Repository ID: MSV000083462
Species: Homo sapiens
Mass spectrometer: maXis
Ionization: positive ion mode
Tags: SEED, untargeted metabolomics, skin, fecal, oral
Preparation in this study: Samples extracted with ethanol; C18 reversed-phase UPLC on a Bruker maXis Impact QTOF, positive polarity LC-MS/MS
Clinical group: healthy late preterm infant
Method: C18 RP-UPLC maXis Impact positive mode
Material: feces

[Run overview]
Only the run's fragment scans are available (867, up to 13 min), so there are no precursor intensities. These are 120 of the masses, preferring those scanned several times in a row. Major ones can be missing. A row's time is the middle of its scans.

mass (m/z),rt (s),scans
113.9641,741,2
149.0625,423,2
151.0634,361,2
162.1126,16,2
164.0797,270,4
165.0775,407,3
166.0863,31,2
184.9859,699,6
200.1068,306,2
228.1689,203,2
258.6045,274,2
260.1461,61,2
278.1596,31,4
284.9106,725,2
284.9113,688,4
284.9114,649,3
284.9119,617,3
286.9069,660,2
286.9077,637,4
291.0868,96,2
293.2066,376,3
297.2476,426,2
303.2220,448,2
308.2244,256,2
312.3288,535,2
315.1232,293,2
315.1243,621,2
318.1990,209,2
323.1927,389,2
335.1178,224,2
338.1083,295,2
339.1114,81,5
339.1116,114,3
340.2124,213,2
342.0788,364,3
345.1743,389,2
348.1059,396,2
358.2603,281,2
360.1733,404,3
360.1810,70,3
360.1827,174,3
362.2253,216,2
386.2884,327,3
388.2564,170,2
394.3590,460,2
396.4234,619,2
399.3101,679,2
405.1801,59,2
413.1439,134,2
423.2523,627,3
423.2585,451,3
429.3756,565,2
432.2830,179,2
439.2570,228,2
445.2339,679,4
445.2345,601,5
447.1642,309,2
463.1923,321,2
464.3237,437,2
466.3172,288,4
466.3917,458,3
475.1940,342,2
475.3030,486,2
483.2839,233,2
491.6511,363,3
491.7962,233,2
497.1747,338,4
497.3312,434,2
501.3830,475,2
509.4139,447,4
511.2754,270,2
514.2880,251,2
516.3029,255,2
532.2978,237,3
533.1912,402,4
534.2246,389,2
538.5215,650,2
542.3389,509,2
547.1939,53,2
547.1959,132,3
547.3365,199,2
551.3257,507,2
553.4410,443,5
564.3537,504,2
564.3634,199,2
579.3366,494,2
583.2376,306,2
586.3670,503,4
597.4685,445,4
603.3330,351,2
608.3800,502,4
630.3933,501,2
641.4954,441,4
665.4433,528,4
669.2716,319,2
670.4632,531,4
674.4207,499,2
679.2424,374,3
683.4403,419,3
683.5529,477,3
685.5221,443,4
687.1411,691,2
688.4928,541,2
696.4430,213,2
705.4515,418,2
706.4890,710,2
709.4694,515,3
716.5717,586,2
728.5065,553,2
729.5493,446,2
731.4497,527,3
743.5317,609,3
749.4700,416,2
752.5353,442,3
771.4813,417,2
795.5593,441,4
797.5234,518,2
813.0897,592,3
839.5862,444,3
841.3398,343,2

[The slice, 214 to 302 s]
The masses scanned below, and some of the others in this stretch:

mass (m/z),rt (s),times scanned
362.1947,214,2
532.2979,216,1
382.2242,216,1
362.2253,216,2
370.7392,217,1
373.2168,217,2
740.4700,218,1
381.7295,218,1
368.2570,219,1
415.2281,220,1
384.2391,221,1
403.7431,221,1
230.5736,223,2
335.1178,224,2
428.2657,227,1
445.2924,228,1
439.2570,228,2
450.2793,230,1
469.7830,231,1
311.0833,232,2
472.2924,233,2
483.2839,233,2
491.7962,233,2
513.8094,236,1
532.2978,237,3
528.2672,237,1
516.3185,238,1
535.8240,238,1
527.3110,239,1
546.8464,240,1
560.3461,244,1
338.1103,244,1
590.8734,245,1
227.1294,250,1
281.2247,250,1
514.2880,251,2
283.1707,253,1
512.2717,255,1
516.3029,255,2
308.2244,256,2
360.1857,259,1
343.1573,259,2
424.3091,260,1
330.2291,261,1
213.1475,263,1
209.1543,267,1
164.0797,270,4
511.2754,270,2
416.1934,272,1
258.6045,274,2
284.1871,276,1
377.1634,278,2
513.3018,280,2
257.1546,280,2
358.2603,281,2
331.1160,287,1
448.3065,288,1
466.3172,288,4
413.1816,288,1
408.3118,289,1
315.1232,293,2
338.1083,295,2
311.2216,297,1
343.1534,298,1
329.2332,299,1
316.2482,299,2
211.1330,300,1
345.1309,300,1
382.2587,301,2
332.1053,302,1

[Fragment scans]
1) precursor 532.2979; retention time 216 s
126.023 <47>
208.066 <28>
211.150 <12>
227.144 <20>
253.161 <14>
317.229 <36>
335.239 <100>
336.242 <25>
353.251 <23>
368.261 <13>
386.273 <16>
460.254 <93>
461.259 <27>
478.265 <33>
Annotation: C26H46NO8S+; most likely C26H45NO8S as [M+H]+. No structure assigned. Confidence 0.97. Likely class: Steroids and steroid derivatives.
Possible structures for C26H45NO8S [M+H]+ (probability): CC(CCC(=O)NCCS(=O)(=O)O)C1CCC2(O)C3C(O)CC4CC(O)CC(O)C4(C)C3CCC12C 4% | CC(CCC(=O)NCCS(=O)(=O)O)C1CCC2C3C(O)C(O)C4CC(O)CCC4(C)C3CC(O)C12C (in silico) 3% | CC(CCC(=O)NCCS(=O)(=O)O)C1CCC2C3C(O)CC4CC(O)CC(O)C4(C)C3CC(O)C12C (in silico) 3% | not listed 90%
Annotated peaks: 126.023: C2H8NO3S+ | 208.066: C7H14NO4S+ | 211.150: C16H19+ | 227.144: C16H19O+ | 460.254: C26H38NO4S+ | 478.265: C26H40NO5S+ (loss of 3 H2O)

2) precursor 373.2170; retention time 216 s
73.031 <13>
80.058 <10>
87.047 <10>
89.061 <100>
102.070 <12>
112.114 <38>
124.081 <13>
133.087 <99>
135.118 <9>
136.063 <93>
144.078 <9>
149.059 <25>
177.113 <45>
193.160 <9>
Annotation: Small ions: 135.118 C10H15+, 112.114 C7H14N+, 89.061 C4H9O2+. Possible markers: 89.061 (polyethylene glycol unit).

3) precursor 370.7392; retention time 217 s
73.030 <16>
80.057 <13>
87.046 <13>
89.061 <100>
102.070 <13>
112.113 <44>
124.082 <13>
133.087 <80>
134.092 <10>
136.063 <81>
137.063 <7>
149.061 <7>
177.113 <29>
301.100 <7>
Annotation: Small ions: 112.113 C7H14N+, 89.061 C4H9O2+, 87.046 C4H7O2+, 73.030 C3H5O2+. Possible markers: 89.061 (polyethylene glycol unit).

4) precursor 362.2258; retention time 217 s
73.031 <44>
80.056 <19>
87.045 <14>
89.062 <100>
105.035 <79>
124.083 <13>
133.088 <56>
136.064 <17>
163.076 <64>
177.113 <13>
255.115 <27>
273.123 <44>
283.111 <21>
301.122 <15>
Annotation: Small ions: 89.062 C4H9O2+, 87.045 C4H7O2+. Possible markers: 89.062 (polyethylene glycol unit).

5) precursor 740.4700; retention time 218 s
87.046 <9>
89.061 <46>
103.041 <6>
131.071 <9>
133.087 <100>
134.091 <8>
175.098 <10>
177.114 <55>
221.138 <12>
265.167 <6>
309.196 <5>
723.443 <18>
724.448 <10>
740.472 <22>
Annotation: [M+NH4]+ of C32H66O17; best candidate, uncertain: HO-PEG16-OH, OCCOCCOCCOCCOCCOCCOCCOCCOCCOCCOCCOCCOCCOCCOCCOCCO. Confidence 0.68. Likely class: Organooxygen compounds.
Possible structures for C32H66O17 [M+NH4]+ (probability): HO-PEG16-OH, OCCOCCOCCOCCOCCOCCOCCOCCOCCOCCOCCOCCOCCOCCOCCOCCO 68% | not listed 32%
Annotated peaks: 87.046: C4H7O2+ | 89.061: C4H9O2+ | 103.041: C4H7O3+ | 131.071: C6H11O3+ | 133.087: C6H13O3+ | 175.098: C8H15O4+ | 177.114: C8H17O4+ | 221.138: C10H21O5+ | 265.167: C12H25O6+ | 723.443: C32H67O17+ (loss of NH3) | 740.472: precursor

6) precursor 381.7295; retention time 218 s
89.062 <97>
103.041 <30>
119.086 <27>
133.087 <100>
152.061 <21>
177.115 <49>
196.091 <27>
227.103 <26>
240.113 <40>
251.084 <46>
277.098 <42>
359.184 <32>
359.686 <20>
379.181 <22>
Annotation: Small ions: 89.062 C4H9O2+. Possible markers: 89.062 (polyethylene glycol unit).

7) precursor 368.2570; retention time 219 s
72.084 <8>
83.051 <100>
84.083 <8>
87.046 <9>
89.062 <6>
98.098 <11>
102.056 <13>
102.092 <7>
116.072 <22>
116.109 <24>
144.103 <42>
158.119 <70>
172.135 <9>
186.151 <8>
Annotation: Small ions: 116.072 C5H10NO2+, 102.056 C4H8NO2+, 98.098 C6H12N+, 89.062 C4H9O2+, 87.046 C4H7O2+, 83.051 C5H7O+. Candidate ion formulas, none certain: C19H34N3O4+, score 0.24; C24H34NO2+, score 0.15.

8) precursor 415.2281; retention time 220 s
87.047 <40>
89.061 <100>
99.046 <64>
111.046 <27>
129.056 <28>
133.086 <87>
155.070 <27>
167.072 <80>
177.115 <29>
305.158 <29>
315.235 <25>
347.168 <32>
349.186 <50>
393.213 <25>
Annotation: Mass differences fit C5H8 to 347.168. Small ions: 99.046 C5H7O2+, 89.061 C4H9O2+. Possible markers: 89.061 (polyethylene glycol unit).

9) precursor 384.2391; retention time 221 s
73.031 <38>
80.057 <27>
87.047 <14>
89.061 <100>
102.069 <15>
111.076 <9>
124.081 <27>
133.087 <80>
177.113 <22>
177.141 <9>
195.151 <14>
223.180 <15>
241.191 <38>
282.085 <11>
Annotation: Small ions: 89.061 C4H9O2+. Possible markers: 89.061 (polyethylene glycol unit).

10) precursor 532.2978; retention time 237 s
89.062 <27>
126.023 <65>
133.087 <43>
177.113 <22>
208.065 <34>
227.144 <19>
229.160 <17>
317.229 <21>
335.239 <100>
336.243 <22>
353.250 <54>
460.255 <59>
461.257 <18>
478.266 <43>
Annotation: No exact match. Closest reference: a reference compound, CC(CCC(=O)NCCS(=O)(=O)O)C1CCC2C3C(O)CC4CC(=O)CCC4(C)C3CC(O)C12C ([M+H]+ 514.2833), shifted by +18.0106 (+H2O). (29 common, 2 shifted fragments) That gives C26H46NO8S+. Treat the relationship as a lead only.
Annotated peaks: 126.023: C2H8NO3S+ | 208.065: C7H14NO4S+ | 227.144: C16H19O+ | 229.160: C16H21O+ | 460.255: C26H38NO4S+ | 478.266: C26H40NO5S+ (loss of 3 H2O)

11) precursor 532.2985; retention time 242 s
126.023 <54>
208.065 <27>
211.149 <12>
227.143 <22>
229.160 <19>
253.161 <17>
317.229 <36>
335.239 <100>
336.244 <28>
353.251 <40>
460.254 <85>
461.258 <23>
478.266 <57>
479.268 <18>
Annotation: C26H46NO8S+; most likely C26H45NO8S as [M+H]+. No structure assigned. Confidence 0.97.
Possible structures for C26H45NO8S [M+H]+ (probability): CC(CCC(=O)NCCS(=O)(=O)O)C1CCC2(O)C3C(O)CC4CC(O)CC(O)C4(C)C3CCC12C 4% | CC(CCC(=O)NCCS(=O)(=O)O)C1CCC2C3C(O)C(O)C4CC(O)CCC4(C)C3CC(O)C12C (in silico) 3% | CC(CCC(=O)NCCS(=O)(=O)O)C1CCC2C3C(O)CC4CC(O)CC(O)C4(C)C3CC(O)C12C (in silico) 3% | not listed 90%
Annotated peaks: 126.023: C2H8NO3S+ | 208.065: C7H14NO4S+ | 211.149: C16H19+ | 227.143: C16H19O+ | 229.160: C16H21O+ | 460.254: C26H38NO4S+ | 478.266: C26H40NO5S+ (loss of 3 H2O)

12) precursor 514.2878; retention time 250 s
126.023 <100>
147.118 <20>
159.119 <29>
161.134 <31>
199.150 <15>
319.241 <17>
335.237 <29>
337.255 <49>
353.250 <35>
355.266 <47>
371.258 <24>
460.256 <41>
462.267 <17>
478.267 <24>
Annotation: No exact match. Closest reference: taurohyocholic acid, CC(CCC(=O)NCCS(=O)(=O)O)C1CCC2C3C(O)C(O)C4CC(O)CCC4(C)C3CCC12C ([M+H-H2O]+ 498.2884), shifted by +15.9949 (+O). 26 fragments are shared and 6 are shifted. That gives C26H44NO7S+. Treat the relationship as a lead only.
Annotated peaks: 126.023: C2H8NO3S+ | 147.118: C11H15+ | 159.119: C12H15+ | 161.134: C12H17+ | 199.150: C15H19+ | 319.241: C24H31+ | 335.237: C24H31O+ | 371.258: C24H35O3+ | 478.267: C26H40NO5S+ (loss of 2 H2O)

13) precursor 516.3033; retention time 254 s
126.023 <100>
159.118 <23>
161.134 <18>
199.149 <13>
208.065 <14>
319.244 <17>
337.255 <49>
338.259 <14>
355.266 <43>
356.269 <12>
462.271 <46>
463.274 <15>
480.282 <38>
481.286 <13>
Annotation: C26H45NO7S, seen as [M+H]+. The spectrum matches taurohyocholic acid, CC(CCC(=O)NCCS(=O)(=O)O)C1CCC2C3C(O)C(O)C4CC(O)CCC4(C)C3CCC12C (MSI level 2).
Annotated peaks: 126.023: C2H8NO3S+ | 159.118: C12H15+ | 161.134: C12H17+ | 199.149: C15H19+ | 208.065: C7H14NO4S+ (*C(C)CCC(=O)NCCS(=O)(=O)O) | 462.271: C26H40NO4S+ (loss of 3 H2O) | 480.282: C26H42NO5S+ (loss of 2 H2O)

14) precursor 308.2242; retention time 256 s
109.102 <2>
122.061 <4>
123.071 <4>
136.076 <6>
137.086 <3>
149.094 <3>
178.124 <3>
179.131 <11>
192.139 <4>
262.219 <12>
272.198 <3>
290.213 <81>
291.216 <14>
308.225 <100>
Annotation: C18H30NO3+; most likely C18H29NO3 as [M+H]+. No structure assigned. Confidence 0.98.
Annotated peaks: 122.061: C7H8NO+ | 136.076: C8H10NO+ | 178.124: C11H16NO+ | 192.139: C12H18NO+ | 262.219: C17H28NO+ (loss of CH2O2) | 290.213: C18H28NO2+ (loss of H2O) | 308.225: precursor

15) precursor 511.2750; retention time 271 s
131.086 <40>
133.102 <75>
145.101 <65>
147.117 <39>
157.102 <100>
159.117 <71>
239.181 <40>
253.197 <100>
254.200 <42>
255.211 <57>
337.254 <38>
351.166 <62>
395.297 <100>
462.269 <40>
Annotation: C27H43O7S+; most likely C27H42O7S as [M+H]+. No structure assigned. Confidence 0.74.
Annotated peaks: 131.086: C10H11+ | 133.102: C10H13+ | 145.101: C11H13+ | 147.117: C11H15+ | 157.102: C12H13+ | 159.117: C12H15+ | 239.181: C18H23+ | 255.211: C19H27+ | 351.166: C19H27O4S+ | 395.297: C24H43O2S+

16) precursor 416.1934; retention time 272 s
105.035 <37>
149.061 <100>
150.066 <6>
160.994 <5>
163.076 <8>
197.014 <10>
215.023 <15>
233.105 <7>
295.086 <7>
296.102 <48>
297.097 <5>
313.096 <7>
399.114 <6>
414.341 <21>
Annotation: Ion formula probably C19H30NO9+. Confidence 0.73.
Annotated peaks: 105.035: C7H5O+ | 149.061: C9H9O2+ | 163.076: C10H11O2+ | 233.105: C10H17O6+ | 296.102: C10H18NO9+ | 297.097: C14H17O7+

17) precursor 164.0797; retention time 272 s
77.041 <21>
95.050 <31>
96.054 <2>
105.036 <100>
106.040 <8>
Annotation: The ion is C10H11O2+. The selected precursor is its M+1 isotope peak.

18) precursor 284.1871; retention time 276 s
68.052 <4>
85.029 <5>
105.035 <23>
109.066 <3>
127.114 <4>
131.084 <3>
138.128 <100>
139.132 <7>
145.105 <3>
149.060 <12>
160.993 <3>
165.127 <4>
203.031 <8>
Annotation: Ion formula probably C15H26NO4+. Confidence 0.56.
Annotated peaks: 85.029: C4H5O2+ | 105.035: C7H5O+ | 138.128: C9H16N+ | 149.060: C9H9O2+ | 165.127: C11H17O+

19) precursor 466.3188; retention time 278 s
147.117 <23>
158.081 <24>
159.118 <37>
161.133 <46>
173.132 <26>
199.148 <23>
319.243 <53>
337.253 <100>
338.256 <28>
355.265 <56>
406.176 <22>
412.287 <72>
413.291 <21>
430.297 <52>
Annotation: [M+H]+ of glycohyocholic acid (C26H43NO6); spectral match. C(CC(C)C1CCC2C3C(O)C(O)C4CC(O)CCC4(C)C3CCC12C)C(=O)NCC(=O)O.
Annotated peaks: 147.117: C11H15+ | 158.081: C7H12NO3+ (*C(C)CCC(=O)NCC(=O)O) | 159.118: C12H15+ | 161.133: C12H17+ | 173.132: C13H17+ | 199.148: C15H19+ | 319.243: C24H31+ | 337.253: C24H33O+ | 355.265: C24H35O2+ | 412.287: C26H38NO3+ (loss of 3 H2O) | 430.297: C26H40NO4+ (loss of 2 H2O)

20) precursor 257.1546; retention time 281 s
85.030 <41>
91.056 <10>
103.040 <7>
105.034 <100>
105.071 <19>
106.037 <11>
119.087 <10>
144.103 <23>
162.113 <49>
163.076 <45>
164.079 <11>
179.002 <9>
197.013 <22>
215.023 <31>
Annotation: The ion is C17H21O2+. Confidence 0.98.
Annotated peaks: 85.030: C4H5O2+ | 91.056: C7H7+ | 105.034: C7H5O+ | 105.071: C8H9+ | 119.087: C9H11+ | 163.076: C10H11O2+ (loss of C7H10)

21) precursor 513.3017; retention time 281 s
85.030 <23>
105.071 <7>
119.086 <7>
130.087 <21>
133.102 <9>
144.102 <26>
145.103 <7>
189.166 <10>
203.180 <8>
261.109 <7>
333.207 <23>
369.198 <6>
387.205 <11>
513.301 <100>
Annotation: Ion formula probably C26H45N2O6S+. Confidence 0.56.
Possible structures for C26H44N2O6S [M+H]+ (probability): CCCCCCCC=CC=CC=CC(CC(=O)OC(CC(=O)[O-])C[N+](C)(C)C)SCC(N)C(=O)O (in silico) 15% | not listed 85%
Annotated peaks: 85.030: C4H5O2+ | 105.071: C8H9+ | 119.086: C9H11+ | 130.087: C6H12NO2+ | 133.102: C10H13+ | 144.102: C7H14NO2+ | 203.180: C15H23+ | 387.205: C23H31O3S+ | 513.301: precursor

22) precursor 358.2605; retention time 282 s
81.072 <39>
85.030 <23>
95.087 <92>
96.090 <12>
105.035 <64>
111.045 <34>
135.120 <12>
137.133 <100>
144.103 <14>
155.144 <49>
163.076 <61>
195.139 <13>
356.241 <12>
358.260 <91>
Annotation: C19H36NO5+; most likely C19H35NO5 as [M+H]+. No structure assigned. Confidence 0.76.
Annotated peaks: 81.072: C6H9+ | 85.030: C4H5O2+ | 95.087: C7H11+ | 105.035: C7H5O+ | 111.045: C6H7O2+ | 137.133: C10H17+ | 144.103: C7H14NO2+ | 155.144: C10H19O+ | 163.076: C10H11O2+ | 195.139: C12H19O2+ | 358.260: precursor

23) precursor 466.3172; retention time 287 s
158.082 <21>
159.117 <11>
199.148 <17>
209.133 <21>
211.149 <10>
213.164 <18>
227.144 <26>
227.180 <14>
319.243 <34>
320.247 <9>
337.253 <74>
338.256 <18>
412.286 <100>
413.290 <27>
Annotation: C26H43NO6, seen as [M+H]+. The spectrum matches glycocholic acid, OC1CC2C(C(O)CC3CC(O)CCC32C)C2CCC(C(C)CCC(=O)NCC(=O)O)C12C (MSI level 2). The spectrum does not separate it from glycohyocholic acid (CC(CCC(=O)NCC(=O)O)C1CCC2C3C(O)C(O)C4CC(O)CCC4(C)C3CCC12C).
Annotated peaks: 158.082: C7H12NO3+ | 159.117: C12H15+ | 199.148: C15H19+ | 209.133: C16H17+ | 211.149: C16H19+ | 213.164: C16H21+ | 227.144: C16H19O+ | 227.180: C17H23+ | 319.243: C24H31+ | 337.253: C24H33O+ | 412.286: C26H38NO3+ (loss of 3 H2O)

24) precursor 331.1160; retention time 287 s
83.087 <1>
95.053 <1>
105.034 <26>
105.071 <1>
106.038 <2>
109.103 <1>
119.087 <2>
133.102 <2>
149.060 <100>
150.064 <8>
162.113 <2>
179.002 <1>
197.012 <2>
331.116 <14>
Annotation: C16H20NaO6+; most likely C16H20O6 as [M+Na]+. No structure assigned. Confidence 0.84.
Possible structures for C16H20O6 [M+Na]+ (probability): 2-[2-(2-prop-2-enoyloxyethoxy)ethoxy]ethyl benzoate, C=CC(=O)OCCOCCOCCOC(=O)c1ccccc1 9% | CCOC(=O)CC1(C2(c3ccccc3)OCCO2)OCCO1 8% | not listed 83%
Annotated peaks: 105.034: C7H5O+ | 149.060: C9H9O2+ | 331.116: precursor

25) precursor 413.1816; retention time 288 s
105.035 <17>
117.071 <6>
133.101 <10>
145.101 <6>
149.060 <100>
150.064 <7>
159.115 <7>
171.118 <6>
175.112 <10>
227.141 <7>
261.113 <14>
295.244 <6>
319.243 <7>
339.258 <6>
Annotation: Ion formula probably C20H29O9+. Confidence 0.66.
Annotated peaks: 105.035: C7H5O+ | 117.071: C9H9+ | 133.101: C10H13+ | 145.101: C11H13+ | 149.060: C9H9O2+ | 171.118: C13H15+ | 175.112: C12H15O+ | 261.113: C15H17O4+

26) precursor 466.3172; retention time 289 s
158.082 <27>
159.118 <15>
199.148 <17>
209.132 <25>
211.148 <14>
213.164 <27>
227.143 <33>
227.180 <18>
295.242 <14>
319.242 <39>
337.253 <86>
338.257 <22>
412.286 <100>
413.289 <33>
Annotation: Tentative: glycocholic acid (C26H43NO6, [M+H]+), CC(CCC(=O)NCC(=O)O)C1CCC2C3C(O)CC4CC(O)CCC4(C)C3CC(O)C12C, or a close isomer. Could also be glycohyocholic acid (CC(CCC(=O)NCC(=O)O)C1CCC2C3C(O)C(O)C4CC(O)CCC4(C)C3CCC12C).
Annotated peaks: 158.082: C7H12NO3+ | 159.118: C12H15+ | 199.148: C15H19+ | 209.132: C16H17+ | 211.148: C16H19+ | 213.164: C16H21+ | 227.143: C16H19O+ | 319.242: C24H31+ | 337.253: C24H33O+ | 412.286: C26H38NO3+ (loss of 3 H2O)

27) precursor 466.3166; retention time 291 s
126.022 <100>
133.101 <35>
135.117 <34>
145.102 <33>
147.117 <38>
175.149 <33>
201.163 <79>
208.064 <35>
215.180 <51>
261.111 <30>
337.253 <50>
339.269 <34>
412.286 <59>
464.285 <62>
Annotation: Ion formula probably C26H44NO6+. Confidence 0.65.
Annotated peaks: 133.101: C10H13+ | 135.117: C10H15+ | 145.102: C11H13+ | 147.117: C11H15+ | 175.149: C13H19+ | 201.163: C15H21+ | 215.180: C16H23+ | 337.253: C24H33O+ | 339.269: C24H35O+ | 412.286: C26H38NO3+ (loss of 3 H2O)

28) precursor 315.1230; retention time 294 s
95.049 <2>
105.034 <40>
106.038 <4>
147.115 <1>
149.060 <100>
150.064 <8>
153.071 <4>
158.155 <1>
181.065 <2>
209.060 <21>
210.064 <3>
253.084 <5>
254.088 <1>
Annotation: [M+H]+ of C18H18O5; best candidate, uncertain: Diethylene glycol dibenzoate, O=C(OCCOCCOC(=O)c1ccccc1)c1ccccc1. Confidence 0.52.
Possible structures for C18H18O5 [M+H]+ (probability): Diethylene glycol dibenzoate, O=C(OCCOCCOC(=O)c1ccccc1)c1ccccc1 52% | O=C(OCCOCCO)c1ccc(C(=O)c2ccccc2)cc1 (in silico) 8% | not listed 40%
Annotated peaks: 105.034: C7H5O+ | 149.060: C9H9O2+ | 153.071: C12H9+ | 209.060: C14H9O2+ | 253.084: C16H13O3+ (loss of C2H6O2)

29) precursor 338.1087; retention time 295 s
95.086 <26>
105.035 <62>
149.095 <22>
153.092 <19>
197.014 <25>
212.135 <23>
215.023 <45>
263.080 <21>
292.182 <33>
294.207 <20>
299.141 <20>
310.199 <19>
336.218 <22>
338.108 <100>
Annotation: Ion formula probably C18H18NaO5+. The selected precursor is its M+1 isotope peak.

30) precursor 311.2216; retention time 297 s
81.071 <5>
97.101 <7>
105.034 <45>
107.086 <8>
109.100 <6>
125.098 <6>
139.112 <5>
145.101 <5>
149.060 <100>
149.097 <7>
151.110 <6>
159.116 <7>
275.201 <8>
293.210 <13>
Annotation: C18H31O4+; most likely C18H30O4 as [M+H]+. No structure assigned. Confidence 0.86.
Annotated peaks: 81.071: C6H9+ | 97.101: C7H13+ | 105.034: C7H5O+ | 107.086: C8H11+ | 109.100: C8H13+ | 125.098: C8H13O+ | 139.112: C9H15O+ | 145.101: C11H13+ | 149.060: C9H9O2+ | 149.097: C10H13O+ | 159.116: C12H15+ | 275.201: C18H27O2+ (loss of 2 H2O) | 293.210: C18H29O3+ (loss of H2O)

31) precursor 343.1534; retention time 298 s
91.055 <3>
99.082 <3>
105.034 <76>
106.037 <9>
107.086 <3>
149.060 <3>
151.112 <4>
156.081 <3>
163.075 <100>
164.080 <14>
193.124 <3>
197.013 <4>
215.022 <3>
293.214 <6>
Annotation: [M+H]+ of C20H22O5; best candidate, uncertain: Di(propylene glycol) dibenzoate, CC(COCC(C)OC(=O)c1ccccc1)OC(=O)c1ccccc1. Confidence 0.59.
Possible structures for C20H22O5 [M+H]+ (probability): Di(propylene glycol) dibenzoate, CC(COCC(C)OC(=O)c1ccccc1)OC(=O)c1ccccc1 59% | 2-(2-benzoyloxypropoxy)propyl benzoate, CC(COC(=O)c1ccccc1)OCC(C)OC(=O)c1ccccc1 11% | 3-(3-benzoyloxypropoxy)propyl benzoate, O=C(OCCCOCCCOC(=O)c1ccccc1)c1ccccc1 10% | 2-(1-benzoyloxypropan-2-yloxy)propyl benzoate, CC(COC(=O)c1ccccc1)OC(C)COC(=O)c1ccccc1 9% | not listed 11%
Annotated peaks: 105.034: C7H5O+ | 151.112: C10H15O+ | 163.075: C10H11O2+

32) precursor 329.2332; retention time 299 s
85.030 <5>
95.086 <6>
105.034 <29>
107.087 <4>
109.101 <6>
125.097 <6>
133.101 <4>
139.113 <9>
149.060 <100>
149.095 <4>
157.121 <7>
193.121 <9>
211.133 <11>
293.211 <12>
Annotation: A weak lead: FA 18:2;O3, C18H32O5, [M+H]+. Confidence 0.58.
Annotated peaks: 85.030: C4H5O2+ | 95.086: C7H11+ | 105.034: C7H5O+ | 107.087: C8H11+ | 109.101: C8H13+ | 125.097: C8H13O+ | 133.101: C10H13+ | 139.113: C9H15O+ | 149.060: C9H9O2+ | 149.095: C10H13O+ | 157.121: C9H17O2+ | 211.133: C12H19O3+ | 293.211: C18H29O3+ (loss of 2 H2O)

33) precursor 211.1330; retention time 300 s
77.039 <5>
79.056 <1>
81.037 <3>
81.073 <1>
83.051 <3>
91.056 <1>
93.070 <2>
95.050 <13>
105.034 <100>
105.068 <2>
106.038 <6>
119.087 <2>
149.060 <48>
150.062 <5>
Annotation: C12H19O3+; most likely C12H18O3 as [M+H]+. No structure assigned. Confidence 0.85.
Annotated peaks: 77.039: C6H5+ | 95.050: C6H7O+ | 105.034: C7H5O+ | 149.060: C9H9O2+

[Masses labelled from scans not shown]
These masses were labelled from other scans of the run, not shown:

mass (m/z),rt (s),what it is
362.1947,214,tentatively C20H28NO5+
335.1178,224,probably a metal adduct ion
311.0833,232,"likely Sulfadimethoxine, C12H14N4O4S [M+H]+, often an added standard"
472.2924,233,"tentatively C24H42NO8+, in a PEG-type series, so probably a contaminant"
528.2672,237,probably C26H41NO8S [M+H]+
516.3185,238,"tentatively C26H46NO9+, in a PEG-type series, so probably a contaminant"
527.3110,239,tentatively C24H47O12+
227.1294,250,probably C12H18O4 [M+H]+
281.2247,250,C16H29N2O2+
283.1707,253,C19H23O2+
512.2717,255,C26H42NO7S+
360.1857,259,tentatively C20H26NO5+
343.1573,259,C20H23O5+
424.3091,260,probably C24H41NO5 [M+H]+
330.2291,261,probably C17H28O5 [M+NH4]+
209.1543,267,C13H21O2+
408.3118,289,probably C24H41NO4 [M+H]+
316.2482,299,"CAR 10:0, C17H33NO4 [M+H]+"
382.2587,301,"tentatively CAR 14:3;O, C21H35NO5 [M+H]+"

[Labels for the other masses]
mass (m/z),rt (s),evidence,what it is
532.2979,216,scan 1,probably C26H45NO8S [M+H]+
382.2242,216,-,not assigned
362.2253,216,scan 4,not assigned
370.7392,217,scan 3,not assigned
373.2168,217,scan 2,not assigned
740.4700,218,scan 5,"tentatively HO-PEG16-OH, C32H66O17 [M+NH4]+, usually a lab contaminant"
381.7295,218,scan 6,not assigned
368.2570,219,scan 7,not assigned
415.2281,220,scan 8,not assigned
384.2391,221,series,"probably a PEG-type polymer or detergent, one of a series with steps of C2H4O"
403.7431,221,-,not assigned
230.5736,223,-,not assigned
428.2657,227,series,"probably a PEG-type polymer or detergent, one of a series with steps of C2H4O"
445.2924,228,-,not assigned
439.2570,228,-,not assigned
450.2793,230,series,"probably a PEG-type polymer or detergent, one of a series with steps of C2H4O"
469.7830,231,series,"probably a PEG-type polymer or detergent, one of a series with steps of C2H4O"
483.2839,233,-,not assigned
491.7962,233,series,"probably a PEG-type polymer or detergent, one of a series with steps of C2H4O"
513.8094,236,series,"probably a PEG-type polymer or detergent, one of a series with steps of C2H4O"
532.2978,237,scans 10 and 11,probably C26H45NO8S [M+H]+
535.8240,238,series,"probably a PEG-type polymer or detergent, one of a series with steps of C2H4O"
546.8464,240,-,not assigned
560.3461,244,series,"probably a PEG-type polymer or detergent, one of a series with steps of C2H4O"
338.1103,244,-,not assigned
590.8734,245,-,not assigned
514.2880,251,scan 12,C26H44NO7S+
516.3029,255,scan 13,"putatively taurohyocholic acid, C26H45NO7S [M+H]+"
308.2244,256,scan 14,probably C18H29NO3 [M+H]+
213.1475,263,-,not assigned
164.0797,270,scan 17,perhaps an isotope peak of C10H11O2+
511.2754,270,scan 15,probably C27H42O7S [M+H]+
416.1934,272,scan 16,tentatively C19H30NO9+
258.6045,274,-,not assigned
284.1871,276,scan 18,tentatively C15H26NO4+
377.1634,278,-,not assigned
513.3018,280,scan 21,tentatively C26H45N2O6S+
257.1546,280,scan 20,C17H21O2+
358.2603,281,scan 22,probably C19H35NO5 [M+H]+
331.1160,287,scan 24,probably C16H20O6 [M+Na]+
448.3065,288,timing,probably [M+H-H2O]+ of the molecule that gives 466.3172 (putatively glycohyocholic acid)
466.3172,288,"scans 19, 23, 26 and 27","putatively glycohyocholic acid, C26H43NO6 [M+H]+"
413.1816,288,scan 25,tentatively C20H29O9+
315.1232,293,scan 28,"tentatively Diethylene glycol dibenzoate, C18H18O5 [M+H]+, usually a lab contaminant"
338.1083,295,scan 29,perhaps an isotope peak of C18H18NaO5+
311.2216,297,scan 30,probably C18H30O4 [M+H]+
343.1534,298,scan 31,"tentatively Di(propylene glycol) dibenzoate, C20H22O5 [M+H]+, usually a lab contaminant"
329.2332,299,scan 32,"tentatively FA 18:2;O3, C18H32O5 [M+H]+"
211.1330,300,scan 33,probably C12H18O3 [M+H]+
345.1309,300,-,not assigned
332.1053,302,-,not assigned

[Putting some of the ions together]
- At 288 s, 2 masses probably come from one molecule, putatively glycohyocholic acid (C26H43NO6): 466.3172 [M+H]+ and 448.3065 [M+H-H2O]+.